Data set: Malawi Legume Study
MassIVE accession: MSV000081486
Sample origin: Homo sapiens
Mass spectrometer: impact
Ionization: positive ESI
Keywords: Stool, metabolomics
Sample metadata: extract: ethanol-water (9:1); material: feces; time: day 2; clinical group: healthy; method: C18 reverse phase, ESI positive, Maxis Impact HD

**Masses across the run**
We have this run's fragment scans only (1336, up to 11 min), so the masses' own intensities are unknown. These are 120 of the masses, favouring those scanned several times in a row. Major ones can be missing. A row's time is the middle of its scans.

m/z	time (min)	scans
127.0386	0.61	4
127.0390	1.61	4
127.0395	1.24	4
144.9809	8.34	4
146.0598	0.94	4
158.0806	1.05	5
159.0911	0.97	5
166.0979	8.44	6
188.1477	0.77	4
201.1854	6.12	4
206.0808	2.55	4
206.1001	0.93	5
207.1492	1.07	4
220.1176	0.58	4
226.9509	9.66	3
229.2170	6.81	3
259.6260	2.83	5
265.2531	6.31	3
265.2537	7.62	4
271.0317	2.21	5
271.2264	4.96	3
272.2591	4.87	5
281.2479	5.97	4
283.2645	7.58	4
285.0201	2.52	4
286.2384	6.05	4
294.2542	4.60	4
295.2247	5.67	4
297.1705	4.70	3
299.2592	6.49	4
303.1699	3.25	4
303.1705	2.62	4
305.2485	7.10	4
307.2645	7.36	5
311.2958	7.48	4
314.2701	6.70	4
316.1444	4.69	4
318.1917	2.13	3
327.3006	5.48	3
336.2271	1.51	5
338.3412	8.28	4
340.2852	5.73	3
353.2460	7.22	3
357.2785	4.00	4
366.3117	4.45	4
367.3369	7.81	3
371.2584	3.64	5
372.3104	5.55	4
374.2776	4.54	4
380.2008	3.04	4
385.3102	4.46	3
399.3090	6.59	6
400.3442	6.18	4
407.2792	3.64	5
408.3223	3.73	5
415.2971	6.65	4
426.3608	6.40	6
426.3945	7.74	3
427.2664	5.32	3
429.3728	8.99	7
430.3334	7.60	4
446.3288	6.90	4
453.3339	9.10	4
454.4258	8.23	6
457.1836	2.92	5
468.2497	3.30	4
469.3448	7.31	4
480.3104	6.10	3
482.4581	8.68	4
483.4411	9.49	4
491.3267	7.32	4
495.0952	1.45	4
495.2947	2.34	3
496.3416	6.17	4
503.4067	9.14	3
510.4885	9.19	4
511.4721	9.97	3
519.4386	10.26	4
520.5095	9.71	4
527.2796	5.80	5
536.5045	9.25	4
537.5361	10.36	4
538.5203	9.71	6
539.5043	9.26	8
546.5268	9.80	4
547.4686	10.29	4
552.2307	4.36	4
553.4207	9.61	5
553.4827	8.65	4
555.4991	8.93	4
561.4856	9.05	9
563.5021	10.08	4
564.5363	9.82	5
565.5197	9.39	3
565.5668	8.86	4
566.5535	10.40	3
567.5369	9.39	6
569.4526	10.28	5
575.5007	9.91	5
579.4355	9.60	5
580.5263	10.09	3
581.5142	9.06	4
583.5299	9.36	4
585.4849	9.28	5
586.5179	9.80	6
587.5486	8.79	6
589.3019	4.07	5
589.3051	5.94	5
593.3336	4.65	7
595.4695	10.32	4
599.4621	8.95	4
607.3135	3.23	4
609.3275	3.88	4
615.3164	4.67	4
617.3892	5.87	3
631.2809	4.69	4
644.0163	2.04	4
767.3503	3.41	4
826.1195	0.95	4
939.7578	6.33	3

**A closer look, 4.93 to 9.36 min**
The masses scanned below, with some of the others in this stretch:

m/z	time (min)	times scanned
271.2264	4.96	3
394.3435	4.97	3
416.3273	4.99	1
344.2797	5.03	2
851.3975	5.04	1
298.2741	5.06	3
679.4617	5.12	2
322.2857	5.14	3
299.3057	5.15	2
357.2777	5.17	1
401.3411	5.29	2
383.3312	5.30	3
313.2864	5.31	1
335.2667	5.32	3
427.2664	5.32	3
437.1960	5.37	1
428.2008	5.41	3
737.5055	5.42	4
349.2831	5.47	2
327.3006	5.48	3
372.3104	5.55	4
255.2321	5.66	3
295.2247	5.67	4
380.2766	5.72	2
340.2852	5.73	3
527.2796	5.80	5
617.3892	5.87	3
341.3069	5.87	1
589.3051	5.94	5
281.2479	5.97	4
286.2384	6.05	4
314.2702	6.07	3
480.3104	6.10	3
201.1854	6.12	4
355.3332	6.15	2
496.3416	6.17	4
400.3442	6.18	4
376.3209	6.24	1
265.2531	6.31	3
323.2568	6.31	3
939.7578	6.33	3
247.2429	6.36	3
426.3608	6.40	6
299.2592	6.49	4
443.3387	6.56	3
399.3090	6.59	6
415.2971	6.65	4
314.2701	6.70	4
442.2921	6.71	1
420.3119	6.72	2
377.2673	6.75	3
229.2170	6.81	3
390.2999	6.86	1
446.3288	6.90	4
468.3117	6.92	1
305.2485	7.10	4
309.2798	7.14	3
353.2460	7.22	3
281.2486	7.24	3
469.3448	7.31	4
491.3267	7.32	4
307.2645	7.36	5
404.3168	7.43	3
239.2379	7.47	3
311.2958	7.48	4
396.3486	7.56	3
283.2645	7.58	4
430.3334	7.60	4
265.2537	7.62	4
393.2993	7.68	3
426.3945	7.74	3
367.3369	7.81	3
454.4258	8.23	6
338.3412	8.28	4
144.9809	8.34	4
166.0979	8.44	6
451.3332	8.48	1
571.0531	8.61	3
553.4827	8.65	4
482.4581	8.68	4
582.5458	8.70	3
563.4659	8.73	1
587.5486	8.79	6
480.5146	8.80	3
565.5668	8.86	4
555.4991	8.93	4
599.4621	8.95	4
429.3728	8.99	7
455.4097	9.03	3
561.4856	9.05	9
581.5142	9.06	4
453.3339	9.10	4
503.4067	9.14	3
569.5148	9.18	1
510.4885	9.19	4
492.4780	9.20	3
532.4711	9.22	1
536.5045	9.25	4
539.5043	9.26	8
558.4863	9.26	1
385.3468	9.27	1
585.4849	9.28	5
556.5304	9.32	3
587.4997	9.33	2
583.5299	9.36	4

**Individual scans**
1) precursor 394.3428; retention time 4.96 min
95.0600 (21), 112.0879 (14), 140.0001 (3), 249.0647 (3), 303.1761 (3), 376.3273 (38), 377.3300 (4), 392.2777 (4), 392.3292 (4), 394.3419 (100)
C23H44N3O2+; most likely C23H43N3O2 as [M+H]+. No structure assigned.

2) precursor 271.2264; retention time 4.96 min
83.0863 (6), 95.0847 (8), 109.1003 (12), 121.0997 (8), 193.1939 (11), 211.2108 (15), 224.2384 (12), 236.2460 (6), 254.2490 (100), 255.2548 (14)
Ion formula probably C16H31O3+. Much of the strong signal is not assigned to this ion.

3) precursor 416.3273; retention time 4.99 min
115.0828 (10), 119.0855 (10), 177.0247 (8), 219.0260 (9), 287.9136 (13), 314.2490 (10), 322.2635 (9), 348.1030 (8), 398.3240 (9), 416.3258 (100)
Elutes with scan 1, and together they fit one molecule, C23H43N3O2, as [M+H]+ there and [M+Na]+ here. The ion is then C23H43N3NaO2+.

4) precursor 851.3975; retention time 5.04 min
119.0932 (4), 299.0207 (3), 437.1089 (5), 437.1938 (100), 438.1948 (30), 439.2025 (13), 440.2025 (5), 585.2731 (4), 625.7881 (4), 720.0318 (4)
Ion formula probably C48H60NaO12+. This scan alone may not settle the call. (p = 0.88).
Peaks: 437.1089 = C20H21O11+

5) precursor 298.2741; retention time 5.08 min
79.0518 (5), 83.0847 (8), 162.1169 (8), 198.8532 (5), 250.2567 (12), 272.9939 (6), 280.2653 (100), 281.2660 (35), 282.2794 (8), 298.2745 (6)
C18H36NO2+; most likely C18H35NO2 as [M+H]+. No structure assigned. (p = 0.82).
Peaks: 83.0847 = C6H11+; 280.2653 = C18H34NO+ (loss of H2O); 298.2745 = C18H36NO2+ (precursor)

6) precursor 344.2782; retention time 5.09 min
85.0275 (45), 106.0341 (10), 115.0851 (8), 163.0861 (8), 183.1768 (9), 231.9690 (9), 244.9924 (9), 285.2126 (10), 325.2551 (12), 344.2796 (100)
Ion formula C19H38NO4+; adduct and structure open. This scan alone may not settle the call.

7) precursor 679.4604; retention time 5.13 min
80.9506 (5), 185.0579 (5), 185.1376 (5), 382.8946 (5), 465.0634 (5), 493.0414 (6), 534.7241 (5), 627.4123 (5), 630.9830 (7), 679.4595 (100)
Ion formula probably C33H68NaO12+. Another ion of the same compound would help confirm this.

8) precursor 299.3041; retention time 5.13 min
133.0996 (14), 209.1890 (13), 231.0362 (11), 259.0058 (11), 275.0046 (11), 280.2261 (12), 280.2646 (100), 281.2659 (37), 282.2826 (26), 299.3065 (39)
Ion formula probably C18H39N2O+. This scan alone may not settle the call. Much of the strong signal is not assigned to this ion.

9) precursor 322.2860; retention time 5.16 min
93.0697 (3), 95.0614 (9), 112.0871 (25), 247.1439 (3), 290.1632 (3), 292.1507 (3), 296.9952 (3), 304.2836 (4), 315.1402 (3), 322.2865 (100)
C19H36N3O+; most likely C19H35N3O as [M+H]+. No structure assigned. (p = 0.78).
Peaks: 93.0697 = C7H9+; 95.0614 = C5H7N2+; 112.0871 = C5H10N3+; 322.2865 = C19H36N3O+ (precursor)

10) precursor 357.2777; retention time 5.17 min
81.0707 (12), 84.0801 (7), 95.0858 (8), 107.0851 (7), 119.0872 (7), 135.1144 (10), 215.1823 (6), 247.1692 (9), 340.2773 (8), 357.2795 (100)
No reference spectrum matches. No confident formula. Small ions: 107.0851 C8H11+, 95.0858 C7H11+, 84.0801 C5H10N+, 81.0707 C6H9+.

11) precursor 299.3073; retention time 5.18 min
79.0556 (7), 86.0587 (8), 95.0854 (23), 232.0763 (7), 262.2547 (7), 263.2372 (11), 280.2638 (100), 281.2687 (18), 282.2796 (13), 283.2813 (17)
C18H39N2O+; most likely C18H38N2O as [M+H]+. No structure assigned. Much of the strong signal is not assigned to this ion.

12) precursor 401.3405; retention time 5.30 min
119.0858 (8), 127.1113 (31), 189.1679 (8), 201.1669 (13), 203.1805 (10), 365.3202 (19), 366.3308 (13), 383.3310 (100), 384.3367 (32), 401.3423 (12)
C27H45O2+; most likely C27H44O2 as [M+H]+. No structure assigned. (p = 0.82).
Structure candidates, most likely first: alfacalcidol, C=C1C(=CC=C2CCCC3(C)C2CCC3C(C)CCCC(C)C)CC(O)CC1O as [M+H]+: 0.34; 3beta-hydroxy-5-cholesten-26-al, CC(C=O)CCCC(C)C1CCC2C3CC=C4CC(O)CCC4(C)C3CCC12C as [M+H]+: 0.09; 7alpha,25-dihydroxycholesterol, CC(CCCC(C)(C)O)C1CCC2C3C(O)C=C4CC(O)CCC4(C)C3CCC12C as [M+H-H2O]+: 0.08; 25-epoxycholesterol, CC(CCC1OC1(C)C)C1CCC2C3CC=C4CC(O)CCC4(C)C3CCC12C as [M+H]+: 0.08; none of these: 0.41
Peaks: 119.0858 = C9H11+; 127.1113 = C8H15O+; 203.1805 = C15H23+; 365.3202 = C27H41+ (loss of 2 H2O); 366.3308 = C27H42+•; 383.3310 = C27H43O+ (loss of H2O); 401.3423 = C27H45O2+ (precursor)

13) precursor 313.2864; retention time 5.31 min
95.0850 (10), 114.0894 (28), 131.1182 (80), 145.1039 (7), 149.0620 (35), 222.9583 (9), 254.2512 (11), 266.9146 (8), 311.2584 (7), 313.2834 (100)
C18H37N2O2+; most likely C18H36N2O2 as [M+H]+. No structure assigned. (p = 0.76).
Structure candidates for C18H36N2O2 [M+H]+, most likely first: CCCCCCCCCCCC(=O)NCCCCNC(C)=O (in silico): 0.09; N-(6-amino-6-oxohexyl)dodecanamide, CCCCCCCCCCCC(=O)NCCCCCC(N)=O: 0.05; N-(6-amino-1-oxohexan-2-yl)-2-methylundecanamide, CCCCCCCCCC(C)C(=O)NC(C=O)CCCCN: 0.04; N-[(2S)-1-amino-4-methyl-1-oxopentan-2-yl]dodecanamide, CCCCCCCCCCCC(=O)NC(CC(C)C)C(N)=O: 0.04; none of these: 0.78
Peaks: 95.0850 = C7H11+; 131.1182 = C6H15N2O+; 313.2834 = C18H37N2O2+ (precursor)

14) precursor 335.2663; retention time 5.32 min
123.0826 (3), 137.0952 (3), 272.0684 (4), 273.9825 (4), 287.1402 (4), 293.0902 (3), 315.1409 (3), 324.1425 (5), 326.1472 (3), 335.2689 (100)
Appears at about the same time as scan 13, and together they fit one molecule, C18H36N2O2, as [M+H]+ there and [M+Na]+ here. So this ion is probably C18H36N2NaO2+.

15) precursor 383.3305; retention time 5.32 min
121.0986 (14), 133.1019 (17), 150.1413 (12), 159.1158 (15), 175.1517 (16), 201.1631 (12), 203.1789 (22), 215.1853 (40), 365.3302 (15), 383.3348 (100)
Appears at about the same time as scan 12, and together they fit one molecule, C27H44O2, as [M+H]+ there and [M+H-H2O]+ here. Without that clue: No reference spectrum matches. No confident formula. Small ions: 133.1019 C10H13+.

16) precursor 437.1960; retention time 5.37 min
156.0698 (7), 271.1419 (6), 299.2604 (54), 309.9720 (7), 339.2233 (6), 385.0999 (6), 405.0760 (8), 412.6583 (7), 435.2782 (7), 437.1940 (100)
Ion formula probably C24H30NaO6+. This scan alone may not settle the call.

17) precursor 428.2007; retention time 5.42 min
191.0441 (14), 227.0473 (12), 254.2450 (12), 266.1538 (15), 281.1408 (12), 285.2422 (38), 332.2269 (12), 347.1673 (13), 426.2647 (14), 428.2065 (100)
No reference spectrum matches. No confident formula.

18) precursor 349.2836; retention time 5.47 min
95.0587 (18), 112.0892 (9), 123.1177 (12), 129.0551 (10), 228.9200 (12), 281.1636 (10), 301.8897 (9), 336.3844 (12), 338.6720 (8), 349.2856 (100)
Ion formula probably C19H38N2NaO2+. Another ion of the same compound would help confirm this.

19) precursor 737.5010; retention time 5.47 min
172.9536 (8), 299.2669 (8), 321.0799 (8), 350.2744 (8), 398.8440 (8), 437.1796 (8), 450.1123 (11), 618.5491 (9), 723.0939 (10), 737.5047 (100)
Ion formula C36H74NaO13+; adduct and structure open. Another ion of the same compound would help confirm this.

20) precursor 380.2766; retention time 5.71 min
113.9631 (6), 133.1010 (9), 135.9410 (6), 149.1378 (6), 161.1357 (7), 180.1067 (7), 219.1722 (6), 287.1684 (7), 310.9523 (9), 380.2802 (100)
Ion formula C20H39NNaO4+; adduct and structure open. Another ion of the same compound would help confirm this.

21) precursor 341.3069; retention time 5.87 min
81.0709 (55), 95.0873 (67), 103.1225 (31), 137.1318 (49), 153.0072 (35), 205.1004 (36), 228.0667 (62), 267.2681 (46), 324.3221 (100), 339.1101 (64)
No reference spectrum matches. No confident formula. Small ions: 103.1225 C5H15N2+, 81.0709 C6H9+.

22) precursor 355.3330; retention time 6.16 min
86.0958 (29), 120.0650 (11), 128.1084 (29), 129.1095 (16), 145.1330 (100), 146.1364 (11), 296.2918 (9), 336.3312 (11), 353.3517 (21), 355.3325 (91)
Ion formula probably C21H43N2O2+. (p = 0.67).
Structure candidates for C21H42N2O2 [M+H]+, most likely first: CCCCCCCCCCCCCC(=O)NCCCCCNC(C)=O (in silico): 0.10; none of these: 0.90
Peaks: 86.0958 = C5H12N+; 145.1330 = C7H17N2O+; 355.3325 = C21H43N2O2+ (precursor)

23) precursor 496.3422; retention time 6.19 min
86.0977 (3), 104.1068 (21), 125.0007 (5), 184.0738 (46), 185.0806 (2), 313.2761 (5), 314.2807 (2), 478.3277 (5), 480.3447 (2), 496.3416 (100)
[M+H]+ of LPC 16:0, C24H50NO7P (rule-based lipid annotation).
Peaks: 86.0977 = C5H12N+; 104.1068 = C5H14NO+; 125.0007 = C2H6O4P+; 184.0738 = C5H15NO4P+; 185.0806 = C9H13O4+; 478.3277 = C24H49NO6P+ (loss of H2O); 496.3416 = C24H51NO7P+ (precursor)

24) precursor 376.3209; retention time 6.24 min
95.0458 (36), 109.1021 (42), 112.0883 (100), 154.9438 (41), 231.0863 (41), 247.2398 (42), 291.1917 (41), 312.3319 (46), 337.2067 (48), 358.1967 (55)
Ion formula probably C24H42NO2+.

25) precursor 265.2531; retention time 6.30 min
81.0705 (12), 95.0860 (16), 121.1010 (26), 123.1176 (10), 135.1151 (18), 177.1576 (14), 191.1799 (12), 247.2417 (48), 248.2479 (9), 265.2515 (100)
[M+H-H2O]+ of FA 18:1, C18H34O2. (p = 0.93).
Peaks: 81.0705 = C6H9+; 95.0860 = C7H11+; 121.1010 = C9H13+; 123.1176 = C9H15+; 191.1799 = C14H23+ (loss of C4H10O); 247.2417 = C18H31+ (loss of H2O); 265.2515 = C18H33O+ (precursor)

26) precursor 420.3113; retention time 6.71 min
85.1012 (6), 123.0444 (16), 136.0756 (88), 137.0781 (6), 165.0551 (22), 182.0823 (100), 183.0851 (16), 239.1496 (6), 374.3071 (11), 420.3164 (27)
[M+H]+ of C25H41NO4; probably Tyr-C16:0, CCCCCCCCCCCCCCCC(=O)NC(Cc1ccc(O)cc1)C(=O)O or a near isomer. (p = 0.76). Class: Carboxylic acids and derivatives.
Peaks: 85.1012 = C6H13+; 123.0444 = C7H7O2+; 136.0756 = C8H10NO+; 165.0551 = C9H9O3+; 182.0823 = C9H12NO3+; 374.3071 = C24H40NO2+ (loss of CH2O2)

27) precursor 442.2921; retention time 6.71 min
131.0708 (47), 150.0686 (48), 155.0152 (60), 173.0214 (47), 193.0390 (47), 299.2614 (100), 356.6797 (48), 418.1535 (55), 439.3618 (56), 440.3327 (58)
Appears at about the same time as scan 26, and the two masses fit one molecule, C25H41NO4, as [M+H]+ there and [M+Na]+ here. So this ion is probably C25H41NNaO4+.

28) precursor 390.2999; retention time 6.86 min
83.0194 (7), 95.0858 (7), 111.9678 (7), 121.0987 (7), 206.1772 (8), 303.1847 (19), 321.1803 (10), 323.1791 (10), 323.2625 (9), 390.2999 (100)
Ion formula C22H41NNaO3+; adduct and structure open. Another ion of the same compound would help confirm this.

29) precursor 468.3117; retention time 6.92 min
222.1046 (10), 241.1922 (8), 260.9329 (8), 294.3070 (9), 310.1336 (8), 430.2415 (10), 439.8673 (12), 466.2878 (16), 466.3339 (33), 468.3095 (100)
Ion formula probably C27H43NNaO4+. Another ion of the same compound would help confirm this.

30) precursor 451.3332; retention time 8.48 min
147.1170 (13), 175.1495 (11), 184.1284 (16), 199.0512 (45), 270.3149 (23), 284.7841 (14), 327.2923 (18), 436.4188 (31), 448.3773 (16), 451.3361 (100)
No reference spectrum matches. No confident formula. Small ions: 147.1170 C11H15+.

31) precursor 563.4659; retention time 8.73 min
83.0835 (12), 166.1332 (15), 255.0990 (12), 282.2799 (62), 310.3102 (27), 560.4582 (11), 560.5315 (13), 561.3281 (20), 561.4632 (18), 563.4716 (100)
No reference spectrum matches. No confident formula.

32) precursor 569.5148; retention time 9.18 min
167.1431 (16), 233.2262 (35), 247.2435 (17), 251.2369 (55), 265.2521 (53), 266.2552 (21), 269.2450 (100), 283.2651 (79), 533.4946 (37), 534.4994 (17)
C35H69O5+; most likely C35H68O5 as [M+H]+. No structure assigned. (p = 0.95).
Peaks: 167.1431 = C11H19O+; 233.2262 = C17H29+; 247.2435 = C18H31+; 251.2369 = C17H31O+; 265.2521 = C18H33O+; 283.2651 = C18H35O2+; 533.4946 = C35H65O3+ (loss of 2 H2O)

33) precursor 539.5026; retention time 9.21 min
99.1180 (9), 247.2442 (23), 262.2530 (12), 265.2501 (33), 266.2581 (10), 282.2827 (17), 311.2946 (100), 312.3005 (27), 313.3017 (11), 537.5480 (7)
Ion formula probably C34H67O4+.

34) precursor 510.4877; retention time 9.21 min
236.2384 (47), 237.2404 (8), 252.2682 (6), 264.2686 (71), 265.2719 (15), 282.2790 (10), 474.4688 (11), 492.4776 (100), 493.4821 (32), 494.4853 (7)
Level 3: Cer 32:1;O2 | C32H63NO3 | [M+H]+.
Peaks: 236.2384 = C16H30N+; 252.2682 = C17H34N+; 264.2686 = C18H34N+; 282.2790 = C18H36NO+; 474.4688 = C32H60NO+ (loss of 2 H2O); 492.4776 = C32H62NO2+ (loss of H2O)

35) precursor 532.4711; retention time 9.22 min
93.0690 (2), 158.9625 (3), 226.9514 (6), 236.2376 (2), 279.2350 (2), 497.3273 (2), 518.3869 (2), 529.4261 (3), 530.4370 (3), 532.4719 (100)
Appears at about the same time as scan 34, and together they fit one molecule, C32H63NO3, as [M+H]+ there and [M+Na]+ here. That would make the ion C32H63NNaO3+.

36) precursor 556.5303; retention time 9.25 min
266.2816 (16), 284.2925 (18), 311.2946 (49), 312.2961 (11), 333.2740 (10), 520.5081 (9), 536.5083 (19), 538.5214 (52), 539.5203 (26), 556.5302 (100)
C34H70NO4+; most likely C34H69NO4 as [M+H]+. No structure assigned. (p = 0.81).
Peaks: 311.2946 = C20H39O2+; 520.5081 = C34H66NO2+ (loss of 2 H2O); 538.5214 = C34H68NO3+ (loss of H2O); 556.5302 = C34H70NO4+ (precursor)

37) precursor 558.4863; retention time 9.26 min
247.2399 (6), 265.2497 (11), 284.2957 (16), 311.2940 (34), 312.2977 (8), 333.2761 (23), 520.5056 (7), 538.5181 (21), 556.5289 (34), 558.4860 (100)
Tentatively the lipid Cer 34:2;O2 (C34H65NO3, [M+Na]+). Another ion of the same compound would help confirm this. (p = 0.69).
Peaks: 265.2497 = C16H34NaO+; 284.2957 = C18H38NO+; 311.2940 = C20H39O2+; 333.2761 = C20H38NaO2+; 558.4860 = C34H65NNaO3+ (precursor)

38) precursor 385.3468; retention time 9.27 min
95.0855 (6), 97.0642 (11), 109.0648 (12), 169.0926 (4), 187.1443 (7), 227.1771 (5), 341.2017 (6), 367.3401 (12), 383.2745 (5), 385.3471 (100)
Ion formula probably C27H45O+.

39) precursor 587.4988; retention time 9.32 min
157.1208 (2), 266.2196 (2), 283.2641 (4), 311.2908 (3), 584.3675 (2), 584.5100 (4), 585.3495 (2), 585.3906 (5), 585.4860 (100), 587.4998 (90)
Ion formula probably C36H68NaO4+. This scan alone may not settle the call.

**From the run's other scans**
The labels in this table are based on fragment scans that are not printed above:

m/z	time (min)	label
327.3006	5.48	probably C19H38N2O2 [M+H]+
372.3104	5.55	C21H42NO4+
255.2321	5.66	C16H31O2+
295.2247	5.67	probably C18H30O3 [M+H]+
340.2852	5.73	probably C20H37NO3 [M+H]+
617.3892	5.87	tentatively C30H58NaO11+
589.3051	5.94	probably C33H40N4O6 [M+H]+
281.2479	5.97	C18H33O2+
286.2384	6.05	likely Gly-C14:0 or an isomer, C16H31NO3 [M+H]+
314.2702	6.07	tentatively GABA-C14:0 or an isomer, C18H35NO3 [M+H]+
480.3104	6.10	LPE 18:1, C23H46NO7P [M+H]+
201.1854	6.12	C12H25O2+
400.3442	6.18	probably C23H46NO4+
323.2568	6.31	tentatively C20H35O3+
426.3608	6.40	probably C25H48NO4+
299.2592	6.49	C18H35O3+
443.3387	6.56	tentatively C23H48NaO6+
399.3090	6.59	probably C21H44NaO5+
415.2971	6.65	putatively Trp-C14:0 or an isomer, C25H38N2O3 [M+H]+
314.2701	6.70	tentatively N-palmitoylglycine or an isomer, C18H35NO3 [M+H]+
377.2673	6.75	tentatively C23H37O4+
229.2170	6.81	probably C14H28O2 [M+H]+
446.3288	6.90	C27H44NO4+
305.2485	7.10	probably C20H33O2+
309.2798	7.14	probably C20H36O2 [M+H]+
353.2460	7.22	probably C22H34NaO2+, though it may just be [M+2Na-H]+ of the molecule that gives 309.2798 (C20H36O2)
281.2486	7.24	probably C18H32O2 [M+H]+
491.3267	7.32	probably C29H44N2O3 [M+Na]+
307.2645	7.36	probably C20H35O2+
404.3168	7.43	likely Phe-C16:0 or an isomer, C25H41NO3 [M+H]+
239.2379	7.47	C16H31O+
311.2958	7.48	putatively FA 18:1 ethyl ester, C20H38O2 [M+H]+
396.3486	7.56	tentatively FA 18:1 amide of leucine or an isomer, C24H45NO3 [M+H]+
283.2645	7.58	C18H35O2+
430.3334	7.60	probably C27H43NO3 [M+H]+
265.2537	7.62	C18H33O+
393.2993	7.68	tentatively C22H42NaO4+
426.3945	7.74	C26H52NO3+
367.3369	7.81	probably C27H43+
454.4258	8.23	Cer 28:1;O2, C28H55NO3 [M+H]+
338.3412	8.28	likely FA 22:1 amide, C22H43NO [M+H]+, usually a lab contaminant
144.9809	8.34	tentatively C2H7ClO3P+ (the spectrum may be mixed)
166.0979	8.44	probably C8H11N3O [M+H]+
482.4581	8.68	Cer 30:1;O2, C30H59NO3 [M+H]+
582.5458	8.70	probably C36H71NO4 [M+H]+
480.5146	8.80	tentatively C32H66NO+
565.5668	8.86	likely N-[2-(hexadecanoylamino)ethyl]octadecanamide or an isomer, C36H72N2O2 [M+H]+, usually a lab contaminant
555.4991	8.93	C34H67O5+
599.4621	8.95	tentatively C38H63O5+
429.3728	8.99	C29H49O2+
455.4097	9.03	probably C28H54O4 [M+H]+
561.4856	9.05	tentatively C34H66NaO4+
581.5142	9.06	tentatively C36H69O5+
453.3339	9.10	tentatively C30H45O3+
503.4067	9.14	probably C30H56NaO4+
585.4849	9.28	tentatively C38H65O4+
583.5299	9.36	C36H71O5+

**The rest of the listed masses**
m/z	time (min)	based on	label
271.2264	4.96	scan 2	tentatively C16H31O3+ (the spectrum may be mixed)
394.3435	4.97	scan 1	probably C23H43N3O2 [M+H]+
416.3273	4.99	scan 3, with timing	probably [M+Na]+ of the molecule that gives 394.3435 (C23H43N3O2)
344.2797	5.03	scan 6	probably C19H38NO4+
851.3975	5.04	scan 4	tentatively C48H60NaO12+
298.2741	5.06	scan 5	probably C18H35NO2 [M+H]+
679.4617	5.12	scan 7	tentatively C33H68NaO12+
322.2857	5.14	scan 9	probably C19H35N3O [M+H]+
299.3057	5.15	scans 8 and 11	probably C18H38N2O [M+H]+ (the spectrum may be mixed)
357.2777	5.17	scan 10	not assigned
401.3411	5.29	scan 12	probably C27H44O2 [M+H]+
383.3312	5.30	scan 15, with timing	probably [M+H-H2O]+ of the molecule that gives 401.3411 (C27H44O2)
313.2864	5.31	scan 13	probably C18H36N2O2 [M+H]+
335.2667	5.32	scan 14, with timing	probably [M+Na]+ of the molecule that gives 313.2864 (C18H36N2O2)
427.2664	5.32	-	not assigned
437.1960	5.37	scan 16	tentatively C24H30NaO6+
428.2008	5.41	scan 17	not assigned
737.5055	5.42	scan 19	probably C36H74NaO13+
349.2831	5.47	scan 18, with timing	probably [M+Na]+ of the molecule that gives 327.3006 (C19H38N2O2)
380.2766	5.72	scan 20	probably C20H39NNaO4+
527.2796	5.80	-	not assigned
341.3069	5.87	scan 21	not assigned
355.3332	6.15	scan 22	tentatively C21H43N2O2+
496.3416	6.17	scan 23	LPC 16:0, C24H50NO7P [M+H]+
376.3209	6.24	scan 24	tentatively C24H42NO2+
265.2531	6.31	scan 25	FA 18:1, C18H34O2 [M+H-H2O]+
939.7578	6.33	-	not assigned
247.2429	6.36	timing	probably [M+H-2H2O]+ of the molecule that gives 265.2531 (FA 18:1)
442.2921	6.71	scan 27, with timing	probably [M+Na]+ of the molecule that gives 420.3119 (likely Tyr-C16:0 or an isomer)
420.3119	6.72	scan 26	likely Tyr-C16:0 or an isomer, C25H41NO4 [M+H]+
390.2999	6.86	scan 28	probably C22H41NNaO3+
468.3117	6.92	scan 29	tentatively C27H43NNaO4+
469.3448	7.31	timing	probably [M+H]+ of the molecule that gives 491.3267 (C29H44N2O3)
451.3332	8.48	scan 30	not assigned
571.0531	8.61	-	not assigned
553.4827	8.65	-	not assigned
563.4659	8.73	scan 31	not assigned
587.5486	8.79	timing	probably [M+Na]+ of the molecule that gives 565.5668 (likely N-[2-(hexadecanoylamino)ethyl]octadecanamide or an isomer), usually a lab contaminant
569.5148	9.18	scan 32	probably C35H68O5 [M+H]+
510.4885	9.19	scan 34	Cer 32:1;O2, C32H63NO3 [M+H]+
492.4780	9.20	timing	probably [M+H-H2O]+ of the molecule that gives 510.4885 (Cer 32:1;O2)
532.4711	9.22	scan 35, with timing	probably [M+Na]+ of the molecule that gives 510.4885 (Cer 32:1;O2)
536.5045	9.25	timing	probably [M+H]+ of the molecule that gives 558.4863 (tentatively Cer 34:2;O2)
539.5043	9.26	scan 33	tentatively C34H67O4+
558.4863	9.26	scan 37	tentatively Cer 34:2;O2, C34H65NO3 [M+Na]+
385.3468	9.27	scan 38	tentatively C27H45O+
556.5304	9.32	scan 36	probably C34H69NO4 [M+H]+
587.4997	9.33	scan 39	tentatively C36H68NaO4+

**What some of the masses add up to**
- At 4.97 min, 2 masses probably come from one molecule, C23H43N3O2: 394.3435 [M+H]+ and 416.3273 [M+Na]+.
- At 5.29 min, 2 masses probably come from one molecule, C27H44O2: 401.3411 [M+H]+ and 383.3312 [M+H-H2O]+.
- At 5.31 min, 2 masses probably come from one molecule, C18H36N2O2: 313.2864 [M+H]+ and 335.2667 [M+Na]+.
- At 5.48 min, 2 masses probably come from one molecule, C19H38N2O2: 327.3006 [M+H]+ and 349.2831 [M+Na]+.
- At 6.31 min, 2 masses probably come from one molecule, FA 18:1 (C18H34O2): 265.2531 [M+H-H2O]+ and 247.2429 [M+H-2H2O]+.
- At 6.72 min, 2 masses probably come from one molecule, likely Tyr-C16:0 or an isomer (C25H41NO4): 420.3119 [M+H]+ and 442.2921 [M+Na]+.
- At 7.32 min, 2 masses probably come from one molecule, C29H44N2O3: 491.3267 [M+Na]+ and 469.3448 [M+H]+.
- At 8.86 min, 2 masses probably come from one molecule, likely N-[2-(hexadecanoylamino)ethyl]octadecanamide or an isomer (C36H72N2O2), usually a lab contaminant: 565.5668 [M+H]+ and 587.5486 [M+Na]+.
- At 9.19 min, 3 masses probably come from one molecule, Cer 32:1;O2 (C32H63NO3): 510.4885 [M+H]+, 532.4711 [M+Na]+ and 492.4780 [M+H-H2O]+.
- At 9.26 min, 2 masses probably come from one molecule, tentatively Cer 34:2;O2 (C34H65NO3): 558.4863 [M+Na]+ and 536.5045 [M+H]+.